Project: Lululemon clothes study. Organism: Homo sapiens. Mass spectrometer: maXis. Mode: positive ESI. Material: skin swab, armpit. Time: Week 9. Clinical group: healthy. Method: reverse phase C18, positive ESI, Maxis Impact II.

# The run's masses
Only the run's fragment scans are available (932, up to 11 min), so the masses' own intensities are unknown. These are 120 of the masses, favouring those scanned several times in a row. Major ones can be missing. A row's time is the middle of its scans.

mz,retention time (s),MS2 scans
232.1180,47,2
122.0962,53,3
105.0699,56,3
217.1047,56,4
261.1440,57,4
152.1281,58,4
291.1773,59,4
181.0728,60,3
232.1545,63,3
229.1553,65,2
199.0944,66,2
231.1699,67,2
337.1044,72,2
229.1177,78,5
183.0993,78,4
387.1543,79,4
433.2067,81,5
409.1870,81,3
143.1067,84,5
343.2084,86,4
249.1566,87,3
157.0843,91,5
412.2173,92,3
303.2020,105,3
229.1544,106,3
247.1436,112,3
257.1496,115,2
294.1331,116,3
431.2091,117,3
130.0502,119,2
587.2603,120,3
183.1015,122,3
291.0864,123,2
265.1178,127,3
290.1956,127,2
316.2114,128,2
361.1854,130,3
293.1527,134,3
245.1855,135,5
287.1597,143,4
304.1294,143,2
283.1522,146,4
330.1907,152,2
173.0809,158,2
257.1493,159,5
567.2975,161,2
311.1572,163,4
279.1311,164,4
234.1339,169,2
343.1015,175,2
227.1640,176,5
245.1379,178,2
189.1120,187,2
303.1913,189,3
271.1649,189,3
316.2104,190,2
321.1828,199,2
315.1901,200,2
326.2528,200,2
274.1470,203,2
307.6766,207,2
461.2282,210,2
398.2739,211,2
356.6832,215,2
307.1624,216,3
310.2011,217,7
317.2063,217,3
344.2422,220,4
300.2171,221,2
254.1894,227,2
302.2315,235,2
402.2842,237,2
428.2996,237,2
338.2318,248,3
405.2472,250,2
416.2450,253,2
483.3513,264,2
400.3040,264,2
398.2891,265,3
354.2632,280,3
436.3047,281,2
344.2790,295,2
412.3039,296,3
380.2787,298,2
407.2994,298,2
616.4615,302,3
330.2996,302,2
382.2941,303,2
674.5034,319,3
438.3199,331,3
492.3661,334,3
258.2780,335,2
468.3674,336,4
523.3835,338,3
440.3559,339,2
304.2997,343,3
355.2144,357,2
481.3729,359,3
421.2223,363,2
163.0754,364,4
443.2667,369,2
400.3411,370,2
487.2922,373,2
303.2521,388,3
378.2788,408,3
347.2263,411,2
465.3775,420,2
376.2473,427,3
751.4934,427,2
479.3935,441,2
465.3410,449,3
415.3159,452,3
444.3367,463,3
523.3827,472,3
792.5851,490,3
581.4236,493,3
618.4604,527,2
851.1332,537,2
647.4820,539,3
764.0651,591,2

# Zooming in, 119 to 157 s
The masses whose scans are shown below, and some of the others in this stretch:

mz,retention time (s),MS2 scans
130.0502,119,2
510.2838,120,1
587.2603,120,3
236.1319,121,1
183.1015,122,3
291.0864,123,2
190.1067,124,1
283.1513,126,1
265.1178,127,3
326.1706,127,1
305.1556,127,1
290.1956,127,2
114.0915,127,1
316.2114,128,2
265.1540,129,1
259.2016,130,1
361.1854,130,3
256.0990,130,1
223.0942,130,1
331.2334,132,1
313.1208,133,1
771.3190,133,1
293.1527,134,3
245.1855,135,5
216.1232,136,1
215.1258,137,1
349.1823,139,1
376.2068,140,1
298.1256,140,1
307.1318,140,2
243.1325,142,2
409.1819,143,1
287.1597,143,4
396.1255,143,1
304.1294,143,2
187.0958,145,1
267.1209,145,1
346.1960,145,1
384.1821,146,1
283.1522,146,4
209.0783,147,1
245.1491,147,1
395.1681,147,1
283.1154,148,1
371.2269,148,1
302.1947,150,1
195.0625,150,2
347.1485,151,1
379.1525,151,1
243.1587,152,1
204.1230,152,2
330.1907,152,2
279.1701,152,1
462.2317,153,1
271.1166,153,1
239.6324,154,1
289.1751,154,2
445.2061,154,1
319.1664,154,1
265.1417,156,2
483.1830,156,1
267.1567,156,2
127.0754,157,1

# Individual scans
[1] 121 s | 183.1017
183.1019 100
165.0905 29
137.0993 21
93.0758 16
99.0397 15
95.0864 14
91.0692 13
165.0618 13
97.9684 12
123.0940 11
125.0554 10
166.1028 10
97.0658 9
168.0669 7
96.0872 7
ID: C10H15O3+; most likely C10H14O3 as [M+H]+. No structure assigned.

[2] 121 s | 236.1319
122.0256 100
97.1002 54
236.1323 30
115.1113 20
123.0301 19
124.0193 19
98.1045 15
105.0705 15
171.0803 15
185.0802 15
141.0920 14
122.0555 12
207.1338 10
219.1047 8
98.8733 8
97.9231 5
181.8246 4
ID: C10H22NO3S+; most likely C10H21NO3S as [M+H]+. No structure assigned.
Candidates for C10H21NO3S [M+H]+, with the chance of each: S-(1-hydroxy-3-methylhexan-3-yl)-cysteine, CCCC(C)(CCO)SCC(N)C(=O)O, p=41% | none of these, p=59%
Assigned peaks: 97.1002 C7H13+ | 105.0705 C8H9+ | 115.1113 C7H15O+ | 141.0920 C8H13O2+ | 219.1047 C10H19O3S+ (loss of NH3) | 236.1323 C10H22NO3S+ precursor

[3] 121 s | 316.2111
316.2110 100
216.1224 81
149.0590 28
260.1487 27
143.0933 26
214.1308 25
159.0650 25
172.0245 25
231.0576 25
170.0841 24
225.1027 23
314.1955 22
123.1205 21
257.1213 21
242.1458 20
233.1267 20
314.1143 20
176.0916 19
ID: C16H30NO5+; most likely C16H29NO5 as [M+H]+. No structure assigned.

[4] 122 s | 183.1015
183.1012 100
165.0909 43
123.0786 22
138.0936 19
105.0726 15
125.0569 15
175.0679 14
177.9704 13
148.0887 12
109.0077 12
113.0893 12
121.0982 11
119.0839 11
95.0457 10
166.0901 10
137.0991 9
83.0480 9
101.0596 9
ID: C10H15O3+; most likely C10H14O3 as [M+H]+. No structure assigned.

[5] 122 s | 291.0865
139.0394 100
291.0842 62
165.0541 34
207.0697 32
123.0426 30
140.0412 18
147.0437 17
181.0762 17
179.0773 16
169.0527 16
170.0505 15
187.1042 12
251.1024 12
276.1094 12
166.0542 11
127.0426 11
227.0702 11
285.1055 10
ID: [M+H]+ of C15H14O6; a weak lead is epicatechin, Oc1cc(O)c2c(c1)OC(c1ccc(O)c(O)c1)C(O)C2 or something close to it.
Candidates for C15H14O6 [M+H]+, with the chance of each: epicatechin, Oc1cc(O)c2c(c1)OC(c1ccc(O)c(O)c1)C(O)C2, p=34% | 3`,4,4`,5,7-Pentahydroxyflavan, Oc1cc(O)c2c(c1)OC(c1ccc(O)c(O)c1)CC2O, p=7% | O=C1C=CC(C2Oc3cc(O)cc(O)c3CC2O)CC1=O, p=5% | 2-(2,3-dihydroxyphenyl)-3,4-dihydro-2H-chromene-3,5,7-triol, Oc1cc(O)c2c(c1)OC(c1cccc(O)c1O)C(O)C2, p=5% | 2-(3,4-dihydroxyphenyl)-3,4-dihydro-2H-chromene-3,6,7-triol, Oc1ccc(C2Oc3cc(O)c(O)cc3CC2O)cc1O, p=4% | none of these, p=45%
Assigned peaks: 123.0426 C7H7O2+ | 139.0394 C7H7O3+ | 147.0437 C9H7O2+ | 165.0541 C9H9O3+ | 227.0702 C14H11O3+ (loss of CH2O2 + H2O) | 291.0842 C15H15O6+ precursor

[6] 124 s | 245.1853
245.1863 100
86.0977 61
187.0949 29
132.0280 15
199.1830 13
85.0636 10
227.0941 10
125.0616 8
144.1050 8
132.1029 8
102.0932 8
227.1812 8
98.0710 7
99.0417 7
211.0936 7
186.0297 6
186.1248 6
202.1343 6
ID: C12H25N2O3+; most likely C12H24N2O3 as [M+H]+. No structure assigned.

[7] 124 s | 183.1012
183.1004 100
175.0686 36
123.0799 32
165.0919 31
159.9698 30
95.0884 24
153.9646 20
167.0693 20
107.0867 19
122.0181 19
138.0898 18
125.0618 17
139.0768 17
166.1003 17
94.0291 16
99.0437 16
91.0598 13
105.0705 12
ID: Ion formula probably C10H15O3+.

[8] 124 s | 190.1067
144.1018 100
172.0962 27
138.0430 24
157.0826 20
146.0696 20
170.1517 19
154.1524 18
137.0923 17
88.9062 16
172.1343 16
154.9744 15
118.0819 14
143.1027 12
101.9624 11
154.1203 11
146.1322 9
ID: Ion formula C8H16NO4+; adduct and structure open. Some main peaks are unassigned, so the spectrum may be mixed.

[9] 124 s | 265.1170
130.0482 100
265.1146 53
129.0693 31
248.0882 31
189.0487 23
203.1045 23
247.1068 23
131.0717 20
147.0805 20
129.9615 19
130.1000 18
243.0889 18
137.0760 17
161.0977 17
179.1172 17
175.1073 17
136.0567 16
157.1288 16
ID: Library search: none. No confident formula. Mass differences fit H2O to 247.1068, C3H2O3 to 179.1172.

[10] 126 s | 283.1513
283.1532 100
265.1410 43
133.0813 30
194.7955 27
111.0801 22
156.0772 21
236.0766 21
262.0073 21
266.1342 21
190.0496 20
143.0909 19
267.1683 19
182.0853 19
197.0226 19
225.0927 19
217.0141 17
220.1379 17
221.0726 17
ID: Ion formula probably C15H23O5+. This scan alone may not settle the call. Some main peaks are unassigned, so the spectrum may be mixed.

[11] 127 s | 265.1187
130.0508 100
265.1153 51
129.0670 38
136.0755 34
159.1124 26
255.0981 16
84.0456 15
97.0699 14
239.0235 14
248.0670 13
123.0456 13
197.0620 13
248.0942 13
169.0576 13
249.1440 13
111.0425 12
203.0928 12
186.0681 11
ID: [M+H]+ of C13H16N2O4; best candidate, uncertain: Phenylacetylglutamine, NC(=O)CCC(NC(=O)Cc1ccccc1)C(=O)O. Likely class: Carboxylic acids and derivatives.
Candidates for C13H16N2O4 [M+H]+, with the chance of each: Phenylacetylglutamine, NC(=O)CCC(NC(=O)Cc1ccccc1)C(=O)O, p=57% | none of these, p=43%
Assigned peaks: 84.0456 C4H6NO+ | 111.0425 C6H7O2+ | 123.0456 C7H7O2+ | 129.0670 C5H9N2O2+ | 130.0508 C5H8NO3+ | 136.0755 C8H10NO+ | 248.0942 C13H14NO4+ (loss of NH3) | 265.1153 C13H17N2O4+ precursor

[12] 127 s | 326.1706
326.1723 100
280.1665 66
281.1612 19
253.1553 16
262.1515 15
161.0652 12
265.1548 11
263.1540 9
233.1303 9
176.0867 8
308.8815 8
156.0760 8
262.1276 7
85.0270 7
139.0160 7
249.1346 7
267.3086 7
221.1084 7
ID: C15H24N3O5+; most likely C15H23N3O5 as [M+H]+. No structure assigned. This scan alone may not settle the call.
Candidates for C15H23N3O5 [M+H]+, with the chance of each: O=C(O)CCCCCCCC(=O)NC(Cc1cnc[nH]1)C(=O)O (in silico), p=14% | none of these, p=86%
Assigned peaks: 156.0760 C6H10N3O2+ | 233.1303 C13H17N2O2+ (loss of C2H7NO3) | 253.1553 C13H21N2O3+ (loss of C2H3NO2) | 265.1548 C14H21N2O3+ (loss of CH3NO2) | 280.1665 C14H22N3O3+ (loss of CH2O2) | 326.1723 C15H24N3O5+ precursor

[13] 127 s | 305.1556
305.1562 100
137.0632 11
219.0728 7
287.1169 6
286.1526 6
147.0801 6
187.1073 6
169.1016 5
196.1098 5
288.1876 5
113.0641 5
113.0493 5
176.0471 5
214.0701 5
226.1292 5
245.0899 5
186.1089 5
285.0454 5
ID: Ion formula probably C12H26NaO7+. Another ion of the same compound would help confirm this.

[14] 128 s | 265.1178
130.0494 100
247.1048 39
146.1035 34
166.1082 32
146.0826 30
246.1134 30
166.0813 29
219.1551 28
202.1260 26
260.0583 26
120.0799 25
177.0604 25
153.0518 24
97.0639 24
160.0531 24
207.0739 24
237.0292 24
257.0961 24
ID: Ion formula C13H17N2O4+; adduct and structure open. This scan alone may not settle the call.

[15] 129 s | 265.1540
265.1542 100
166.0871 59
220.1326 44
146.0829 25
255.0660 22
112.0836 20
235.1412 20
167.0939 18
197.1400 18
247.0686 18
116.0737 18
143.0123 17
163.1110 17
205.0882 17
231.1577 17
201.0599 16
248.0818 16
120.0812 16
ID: Ion formula probably C14H21N2O3+. This scan alone may not settle the call.

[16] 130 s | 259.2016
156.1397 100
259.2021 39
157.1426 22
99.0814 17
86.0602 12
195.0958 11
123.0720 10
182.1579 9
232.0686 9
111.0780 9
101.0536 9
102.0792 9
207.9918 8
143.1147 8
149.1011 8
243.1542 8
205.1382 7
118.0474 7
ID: C13H27N2O3+; most likely C13H26N2O3 as [M+H]+. No structure assigned. This scan alone may not settle the call.
Assigned peaks: 86.0602 C4H8NO+ | 99.0814 C6H11O+ | 156.1397 C9H18NO+ | 259.2021 C13H27N2O3+ precursor

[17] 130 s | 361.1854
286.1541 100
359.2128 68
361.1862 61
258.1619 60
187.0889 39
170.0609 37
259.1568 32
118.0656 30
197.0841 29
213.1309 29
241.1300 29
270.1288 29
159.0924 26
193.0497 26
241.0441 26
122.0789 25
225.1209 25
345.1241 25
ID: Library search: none. No confident formula. Mass differences fit C2H5NO2 to 286.1541.

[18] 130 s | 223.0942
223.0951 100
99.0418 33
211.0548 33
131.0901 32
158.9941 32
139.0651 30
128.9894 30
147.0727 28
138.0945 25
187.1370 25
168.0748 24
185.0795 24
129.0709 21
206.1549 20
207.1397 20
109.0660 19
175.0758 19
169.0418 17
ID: Ion formula probably C10H16NaO4+. Another ion of the same compound would help confirm this. Some main peaks are unassigned, so the spectrum may be mixed.

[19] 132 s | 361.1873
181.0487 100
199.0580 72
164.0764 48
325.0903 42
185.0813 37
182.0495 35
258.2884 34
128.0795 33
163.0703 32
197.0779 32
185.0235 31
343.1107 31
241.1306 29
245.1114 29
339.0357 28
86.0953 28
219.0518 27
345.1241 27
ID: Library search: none. No confident formula. Low-mass fragments fit 86.0953 C5H12N+.

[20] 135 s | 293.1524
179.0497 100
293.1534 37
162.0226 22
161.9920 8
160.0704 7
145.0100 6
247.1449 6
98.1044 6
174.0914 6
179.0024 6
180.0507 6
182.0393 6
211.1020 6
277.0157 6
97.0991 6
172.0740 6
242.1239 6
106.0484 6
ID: [M+H]+ of C12H24N2O4S; probably S-(1-hydroxy-3-methylhexan-3-yl)-cysteinylglycine, CCCC(C)(CCO)SCC(N)C(=O)NCC(=O)O or a near isomer.
Assigned peaks: 106.0484 C3H8NO3+ | 145.0100 C9H5S+ | 162.0226 C5H8NO3S+ | 174.0914 C11H12NO+ | 179.0497 C5H11N2O3S+ | 247.1449 C11H23N2O2S+ (loss of CH2O2) | 293.1534 C12H25N2O4S+ precursor

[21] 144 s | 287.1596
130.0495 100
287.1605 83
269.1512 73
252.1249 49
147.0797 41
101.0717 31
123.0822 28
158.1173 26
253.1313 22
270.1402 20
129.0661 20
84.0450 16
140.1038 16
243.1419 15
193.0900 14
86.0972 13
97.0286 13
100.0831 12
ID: C13H23N2O5+; most likely C13H22N2O5 as [M+H]+. No structure assigned. Likely class: Carboxylic acids and derivatives.
Assigned peaks: 84.0450 C4H6NO+ | 86.0972 C5H12N+ | 97.0286 C5H5O2+ | 101.0717 C4H9N2O+ | 123.0822 C8H11O+ | 129.0661 C5H9N2O2+ | 130.0495 C5H8NO3+ | 147.0797 C10H11O+ | 158.1173 C8H16NO2+ | 252.1249 C13H18NO4+ (loss of H2O + NH3) | 269.1512 C13H21N2O4+ (loss of H2O) | 287.1605 C13H23N2O5+ precursor

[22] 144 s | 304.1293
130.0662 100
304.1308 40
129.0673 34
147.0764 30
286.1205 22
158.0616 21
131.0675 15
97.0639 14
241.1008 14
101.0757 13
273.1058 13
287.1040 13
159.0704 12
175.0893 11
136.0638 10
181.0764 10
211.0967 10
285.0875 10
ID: [M+H]+ of C15H17N3O4; best candidate, uncertain: indol-3-ylacetylglutamine, NC(=O)CCC(NC(=O)Cc1c[nH]c2ccccc12)C(=O)O.
Candidates for C15H17N3O4 [M+H]+, with the chance of each: indol-3-ylacetylglutamine, NC(=O)CCC(NC(=O)Cc1c[nH]c2ccccc12)C(=O)O, p=68% | NC(=O)CCC(NC(=O)Cc1cc2ccccc2[nH]1)C(=O)O, p=7% | none of these, p=25%
Assigned peaks: 97.0639 C6H9O+ | 129.0673 C5H9N2O2+ | 130.0662 C9H8N+ | 147.0764 C5H11N2O3+ | 158.0616 C10H8NO+ | 181.0764 C12H9N2+ | 211.0967 C11H15O4+ (loss of C4H3N3) | 286.1205 C15H16N3O3+ (loss of H2O) | 287.1040 C15H15N2O4+ (loss of NH3) | 304.1308 C15H18N3O4+ precursor

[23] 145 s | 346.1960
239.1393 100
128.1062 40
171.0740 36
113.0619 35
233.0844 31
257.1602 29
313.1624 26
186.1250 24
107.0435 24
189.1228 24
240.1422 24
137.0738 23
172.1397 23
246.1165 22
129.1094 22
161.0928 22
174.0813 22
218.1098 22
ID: Ion formula probably C15H28N3O6+. This scan alone may not settle the call.

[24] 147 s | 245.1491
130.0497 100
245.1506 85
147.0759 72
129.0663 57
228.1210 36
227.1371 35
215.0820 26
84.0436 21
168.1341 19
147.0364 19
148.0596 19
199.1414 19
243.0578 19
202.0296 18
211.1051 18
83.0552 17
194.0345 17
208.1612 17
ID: C11H21N2O4+; most likely C11H20N2O4 as [M+H]+. No structure assigned. Likely class: Carboxylic acids and derivatives.
Candidates for C11H20N2O4 [M+H]+, with the chance of each: hexanoylglutamine, CCCCCC(=O)NC(CCC(N)=O)C(=O)O, p=18% | isocaproylglutamine, CC(C)CCC(=O)NC(CCC(N)=O)C(=O)O, p=7% | none of these, p=75%
Assigned peaks: 84.0436 C4H6NO+ | 129.0663 C5H9N2O2+ | 130.0497 C5H8NO3+ | 147.0759 C5H11N2O3+ (loss of C6H10O) | 148.0596 C5H10NO4+ (loss of C6H11N) | 227.1371 C11H19N2O3+ (loss of H2O) | 228.1210 C11H18NO4+ (loss of NH3) | 245.1506 C11H21N2O4+ precursor

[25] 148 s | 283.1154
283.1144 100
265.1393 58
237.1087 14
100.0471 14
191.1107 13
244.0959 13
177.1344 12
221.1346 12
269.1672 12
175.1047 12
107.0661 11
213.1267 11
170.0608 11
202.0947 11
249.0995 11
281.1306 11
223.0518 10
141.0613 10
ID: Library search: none. No confident formula. Mass differences fit CH2O2 to 237.1087.

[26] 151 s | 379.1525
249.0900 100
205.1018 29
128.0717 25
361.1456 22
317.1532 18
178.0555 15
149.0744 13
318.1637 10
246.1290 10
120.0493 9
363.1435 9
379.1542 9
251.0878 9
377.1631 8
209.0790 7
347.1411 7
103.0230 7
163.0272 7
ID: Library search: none. Candidate ion formulas, none certain: C15H27N2O7S+ 0.26. Mass differences fit H2O to 361.1456.

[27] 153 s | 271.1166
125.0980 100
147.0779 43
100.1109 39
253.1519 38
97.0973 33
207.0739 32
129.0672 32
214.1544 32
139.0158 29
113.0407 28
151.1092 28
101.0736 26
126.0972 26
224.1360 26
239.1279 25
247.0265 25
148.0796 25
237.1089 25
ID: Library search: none. No confident formula. Low-mass fragments fit 125.0980 C8H13O+, 100.1109 C6H14N+.

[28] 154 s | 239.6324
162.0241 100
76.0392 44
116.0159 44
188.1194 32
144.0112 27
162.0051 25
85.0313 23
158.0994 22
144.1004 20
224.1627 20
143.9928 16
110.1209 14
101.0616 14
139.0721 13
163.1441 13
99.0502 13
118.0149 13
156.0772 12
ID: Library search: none. No confident formula.

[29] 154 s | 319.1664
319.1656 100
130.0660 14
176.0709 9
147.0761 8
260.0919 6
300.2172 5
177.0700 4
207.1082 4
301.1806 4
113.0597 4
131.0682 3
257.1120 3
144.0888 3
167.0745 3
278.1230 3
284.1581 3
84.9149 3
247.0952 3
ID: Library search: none. No confident formula. Mass differences fit C3H9N to 260.0919.

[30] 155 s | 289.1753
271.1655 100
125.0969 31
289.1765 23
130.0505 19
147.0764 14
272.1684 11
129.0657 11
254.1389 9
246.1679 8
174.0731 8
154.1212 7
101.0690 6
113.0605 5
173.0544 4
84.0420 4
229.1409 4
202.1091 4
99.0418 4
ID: C13H25N2O5+; most likely C13H24N2O5 as [M+H]+. No structure assigned. Likely class: Carboxylic acids and derivatives.
Candidates for C13H24N2O5 [M+H]+, with the chance of each: 5-amino-2-(3-hydroxyoctanoylamino)-5-oxopentanoic acid, CCCCCC(O)CC(=O)NC(CCC(N)=O)C(=O)O (in silico), p=17% | CCCCC(C)(O)CC(=O)NC(CCC(N)=O)C(=O)O, p=6% | none of these, p=77%
Assigned peaks: 113.0605 C6H9O2+ | 125.0969 C8H13O+ | 129.0657 C5H9N2O2+ | 130.0505 C5H8NO3+ | 147.0764 C5H11N2O3+ | 154.1212 C9H16NO+ | 173.0544 C6H9N2O4+ | 246.1679 C12H24NO4+ (loss of HNCO) | 254.1389 C13H20NO4+ (loss of H2O + NH3) | 271.1655 C13H23N2O4+ (loss of H2O) | 289.1765 C13H25N2O5+ precursor

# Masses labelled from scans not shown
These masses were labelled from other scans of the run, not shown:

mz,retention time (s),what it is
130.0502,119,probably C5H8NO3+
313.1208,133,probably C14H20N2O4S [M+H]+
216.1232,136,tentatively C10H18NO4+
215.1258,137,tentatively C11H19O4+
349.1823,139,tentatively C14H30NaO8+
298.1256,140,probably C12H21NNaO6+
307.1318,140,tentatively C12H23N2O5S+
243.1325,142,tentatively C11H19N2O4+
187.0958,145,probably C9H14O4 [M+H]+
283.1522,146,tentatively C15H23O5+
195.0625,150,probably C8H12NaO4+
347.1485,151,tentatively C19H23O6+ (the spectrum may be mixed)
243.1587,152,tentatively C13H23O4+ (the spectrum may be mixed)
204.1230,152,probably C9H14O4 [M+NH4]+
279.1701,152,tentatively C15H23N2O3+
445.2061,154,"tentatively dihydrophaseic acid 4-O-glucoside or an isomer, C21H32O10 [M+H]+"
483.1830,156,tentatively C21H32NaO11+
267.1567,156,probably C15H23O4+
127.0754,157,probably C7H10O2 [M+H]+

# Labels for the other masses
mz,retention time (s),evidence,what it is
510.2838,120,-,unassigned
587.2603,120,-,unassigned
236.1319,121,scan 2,probably C10H21NO3S [M+H]+
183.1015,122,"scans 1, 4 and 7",probably C10H14O3 [M+H]+
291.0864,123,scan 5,"tentatively epicatechin or an isomer, C15H14O6 [M+H]+"
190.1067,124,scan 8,probably C8H16NO4+ (the spectrum may be mixed)
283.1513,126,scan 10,tentatively C15H23O5+ (the spectrum may be mixed)
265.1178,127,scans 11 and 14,"tentatively Phenylacetylglutamine, C13H16N2O4 [M+H]+"
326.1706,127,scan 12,probably C15H23N3O5 [M+H]+
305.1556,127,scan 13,tentatively C12H26NaO7+
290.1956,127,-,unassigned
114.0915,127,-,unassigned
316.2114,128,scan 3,probably C16H29NO5 [M+H]+
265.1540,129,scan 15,tentatively C14H21N2O3+
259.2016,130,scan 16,probably C13H26N2O3 [M+H]+
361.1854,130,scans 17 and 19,unassigned
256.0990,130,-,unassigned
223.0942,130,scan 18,tentatively C10H16NaO4+ (the spectrum may be mixed)
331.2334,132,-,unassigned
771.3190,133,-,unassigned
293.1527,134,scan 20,"likely S-(1-hydroxy-3-methylhexan-3-yl)-cysteinylglycine or an isomer, C12H24N2O4S [M+H]+"
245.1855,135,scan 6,probably C12H24N2O3 [M+H]+
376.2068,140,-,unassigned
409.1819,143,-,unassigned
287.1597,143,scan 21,probably C13H22N2O5 [M+H]+
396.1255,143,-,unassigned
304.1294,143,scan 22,"tentatively indol-3-ylacetylglutamine, C15H17N3O4 [M+H]+"
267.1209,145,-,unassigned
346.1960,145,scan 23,tentatively C15H28N3O6+
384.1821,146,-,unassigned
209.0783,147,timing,probably [M+Na]+ of the molecule that gives 187.0958 (C9H14O4)
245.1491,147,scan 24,probably C11H20N2O4 [M+H]+
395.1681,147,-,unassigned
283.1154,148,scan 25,unassigned
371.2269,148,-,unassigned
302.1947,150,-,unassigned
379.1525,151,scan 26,unassigned
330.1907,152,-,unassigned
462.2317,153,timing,probably [M+NH4]+ of the molecule that gives 445.2061 (tentatively dihydrophaseic acid 4-O-glucoside or an isomer)
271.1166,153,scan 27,unassigned
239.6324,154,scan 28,unassigned
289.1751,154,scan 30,probably C13H24N2O5 [M+H]+
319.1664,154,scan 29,unassigned
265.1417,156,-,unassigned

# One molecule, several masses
- At 145 s, 2 masses probably come from one molecule, C9H14O4: 187.0958 [M+H]+ and 209.0783 [M+Na]+.
- At 154 s, 2 masses probably come from one molecule, tentatively dihydrophaseic acid 4-O-glucoside or an isomer (C21H32O10): 445.2061 [M+H]+ and 462.2317 [M+NH4]+.